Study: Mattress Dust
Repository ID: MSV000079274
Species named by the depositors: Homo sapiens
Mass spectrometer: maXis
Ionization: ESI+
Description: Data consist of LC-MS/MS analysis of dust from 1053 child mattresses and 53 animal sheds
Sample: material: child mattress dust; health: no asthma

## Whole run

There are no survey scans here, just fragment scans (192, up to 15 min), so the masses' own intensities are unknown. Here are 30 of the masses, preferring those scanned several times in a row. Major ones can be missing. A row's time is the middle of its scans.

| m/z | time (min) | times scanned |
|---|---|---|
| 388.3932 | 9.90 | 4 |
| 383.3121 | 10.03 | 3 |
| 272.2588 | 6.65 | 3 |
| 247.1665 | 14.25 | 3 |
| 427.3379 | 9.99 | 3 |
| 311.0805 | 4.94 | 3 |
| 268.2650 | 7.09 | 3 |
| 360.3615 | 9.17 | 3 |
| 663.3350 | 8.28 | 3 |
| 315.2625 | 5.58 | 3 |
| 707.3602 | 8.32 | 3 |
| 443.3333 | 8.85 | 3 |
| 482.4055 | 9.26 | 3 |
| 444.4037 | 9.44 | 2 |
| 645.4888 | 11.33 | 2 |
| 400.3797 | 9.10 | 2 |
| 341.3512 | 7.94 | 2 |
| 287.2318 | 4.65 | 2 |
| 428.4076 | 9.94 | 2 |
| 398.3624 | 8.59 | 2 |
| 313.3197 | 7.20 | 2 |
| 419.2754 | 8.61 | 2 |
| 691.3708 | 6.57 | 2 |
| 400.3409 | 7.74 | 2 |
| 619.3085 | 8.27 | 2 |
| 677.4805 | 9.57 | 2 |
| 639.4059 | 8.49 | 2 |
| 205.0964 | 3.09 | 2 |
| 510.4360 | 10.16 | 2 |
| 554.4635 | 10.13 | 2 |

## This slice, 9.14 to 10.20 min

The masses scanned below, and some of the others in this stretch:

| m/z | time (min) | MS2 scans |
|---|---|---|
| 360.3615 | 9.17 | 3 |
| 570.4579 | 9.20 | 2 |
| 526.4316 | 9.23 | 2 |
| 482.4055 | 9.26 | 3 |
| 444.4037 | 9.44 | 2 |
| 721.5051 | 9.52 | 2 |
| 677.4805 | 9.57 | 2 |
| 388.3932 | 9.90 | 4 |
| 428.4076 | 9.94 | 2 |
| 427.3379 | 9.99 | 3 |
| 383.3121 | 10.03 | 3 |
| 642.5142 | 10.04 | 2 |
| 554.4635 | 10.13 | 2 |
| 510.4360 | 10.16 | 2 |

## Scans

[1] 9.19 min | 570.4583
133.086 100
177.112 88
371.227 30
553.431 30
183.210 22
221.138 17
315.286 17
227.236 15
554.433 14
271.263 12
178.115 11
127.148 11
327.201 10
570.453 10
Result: Ion C29H64NO9+, likely [M+NH4]+ of C29H60O9; structure open. Likely class: Organooxygen compounds.
Candidates for C29H60O9 [M+NH4]+, with the chance of each: CCCCCCCCCCCCCOCCOCCOCCOCCOCCOCCOCCOCCO: 0.28; CC(C)CCCCCCCCCCOCCOCCOCCOCCOCCOCCOCCOCCO: 0.10; something else: 0.62
Fragment ions: 127.148 C9H19+; 133.086 C6H13O3+; 177.112 C8H17O4+; 183.210 C13H27+; 221.138 C10H21O5+; 227.236 C15H31O+; 271.263 C17H35O2+; 327.201 C14H31O8+; 371.227 C16H35O9+; 553.431 C29H61O9+ (NH3 lost); 570.453 C29H64NO9+ precursor

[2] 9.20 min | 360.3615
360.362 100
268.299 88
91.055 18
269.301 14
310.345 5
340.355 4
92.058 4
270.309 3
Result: [M]+ of C25H46N: Cetalkonium, CCCCCCCCCCCCCCCC[N+](C)(C)Cc1ccccc1, or an isomer much like it. Likely class: Benzene and substituted derivatives.
Fragment ions: 91.055 C7H7+; 268.299 C18H38N+ (C7H8 lost); 310.345 C21H44N+ (C4H2 lost); 360.362 C25H46N+ precursor

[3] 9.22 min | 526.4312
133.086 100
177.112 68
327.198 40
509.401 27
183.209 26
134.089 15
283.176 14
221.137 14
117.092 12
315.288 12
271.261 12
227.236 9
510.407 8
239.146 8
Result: Ion C27H60NO8+, likely [M+NH4]+ of C27H56O8; structure open. Likely class: Organooxygen compounds.
Candidates for C27H56O8 [M+NH4]+, with the chance of each: CCCCCCCCCCCCCOCCOCCOCCOCCOCCOCCOCCO: 0.23; CC(C)CCCCCCCCCCOCCOCCOCCOCCOCCOCCOCCO: 0.15; something else: 0.62
Fragment ions: 117.092 C6H13O2+; 183.209 C13H27+; 227.236 C15H31O+; 239.146 C10H23O6+; 271.261 C17H35O2+; 283.176 C12H27O7+; 327.198 C14H31O8+; 509.401 C27H57O8+ (NH3 lost)

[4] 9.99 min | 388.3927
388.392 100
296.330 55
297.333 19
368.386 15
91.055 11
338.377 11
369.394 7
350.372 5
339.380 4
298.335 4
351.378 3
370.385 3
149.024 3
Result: [M]+ of C27H50N: N-Benzyldimethylstearyl ammonium, CCCCCCCCCCCCCCCCCC[N+](C)(C)Cc1ccccc1, or an isomer much like it. Likely class: Benzene and substituted derivatives.
Fragment ions: 91.055 C7H7+; 296.330 C20H42N+ (C7H8 lost); 338.377 C23H48N+ (C4H2 lost); 388.392 C27H50N+ precursor

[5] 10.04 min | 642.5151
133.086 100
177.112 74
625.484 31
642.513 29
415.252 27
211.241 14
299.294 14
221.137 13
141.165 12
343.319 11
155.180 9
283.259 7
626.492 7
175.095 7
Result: Ion C33H72NO10+, likely [M+NH4]+ of C33H68O10; structure open. Likely class: Organooxygen compounds.
Candidates for C33H68O10 [M+NH4]+, with the chance of each: CCCCCCCCCCCCCCCOCCOCCOCCOCCOCCOCCOCCOCCOCCO: 0.45; something else: 0.55
Fragment ions: 133.086 C6H13O3+; 141.165 C10H21+; 155.180 C11H23+; 175.095 C8H15O4+; 177.112 C8H17O4+; 211.241 C15H31+; 221.137 C10H21O5+; 299.294 C19H39O2+; 343.319 C21H43O3+; 415.252 C18H39O10+; 625.484 C33H69O10+ (NH3 lost); 642.513 C33H72NO10+ precursor

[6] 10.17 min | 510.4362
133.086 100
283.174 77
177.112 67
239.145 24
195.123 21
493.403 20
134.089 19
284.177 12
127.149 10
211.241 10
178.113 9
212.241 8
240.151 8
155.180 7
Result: Ion C27H60NO7+, likely [M+NH4]+ of C27H56O7; structure open. Likely class: Organooxygen compounds.
Candidates for C27H56O7 [M+NH4]+, with the chance of each: CCCCCCCCCCCCCCCOCCOCCOCCOCCOCCOCCO: 0.45; something else: 0.55
Fragment ions: 127.149 C9H19+; 155.180 C11H23+; 195.123 C8H19O5+; 211.241 C15H31+; 283.174 C12H27O7+

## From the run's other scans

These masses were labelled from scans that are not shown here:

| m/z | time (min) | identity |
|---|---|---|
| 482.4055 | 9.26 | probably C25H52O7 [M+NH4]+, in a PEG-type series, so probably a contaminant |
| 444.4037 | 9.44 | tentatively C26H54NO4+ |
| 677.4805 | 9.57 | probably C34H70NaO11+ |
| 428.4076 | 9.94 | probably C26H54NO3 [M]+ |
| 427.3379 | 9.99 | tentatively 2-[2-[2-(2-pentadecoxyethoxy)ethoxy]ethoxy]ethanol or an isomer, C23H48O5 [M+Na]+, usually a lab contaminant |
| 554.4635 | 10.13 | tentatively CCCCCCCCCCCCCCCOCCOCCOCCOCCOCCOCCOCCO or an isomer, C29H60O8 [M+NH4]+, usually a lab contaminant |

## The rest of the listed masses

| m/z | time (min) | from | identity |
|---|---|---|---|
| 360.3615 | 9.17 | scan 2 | Cetalkonium or an isomer, C25H46N [M]+, usually a lab contaminant |
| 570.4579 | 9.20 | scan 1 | probably C29H60O9 [M+NH4]+, in a PEG-type series, so probably a contaminant |
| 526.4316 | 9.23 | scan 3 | probably C27H56O8 [M+NH4]+, in a PEG-type series, so probably a contaminant |
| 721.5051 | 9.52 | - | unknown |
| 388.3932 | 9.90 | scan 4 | N-Benzyldimethylstearyl ammonium or an isomer, C27H50N [M]+, usually a lab contaminant |
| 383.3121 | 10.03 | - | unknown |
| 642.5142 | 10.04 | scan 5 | probably C33H68O10 [M+NH4]+ |
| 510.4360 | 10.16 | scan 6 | probably C27H56O7 [M+NH4]+ |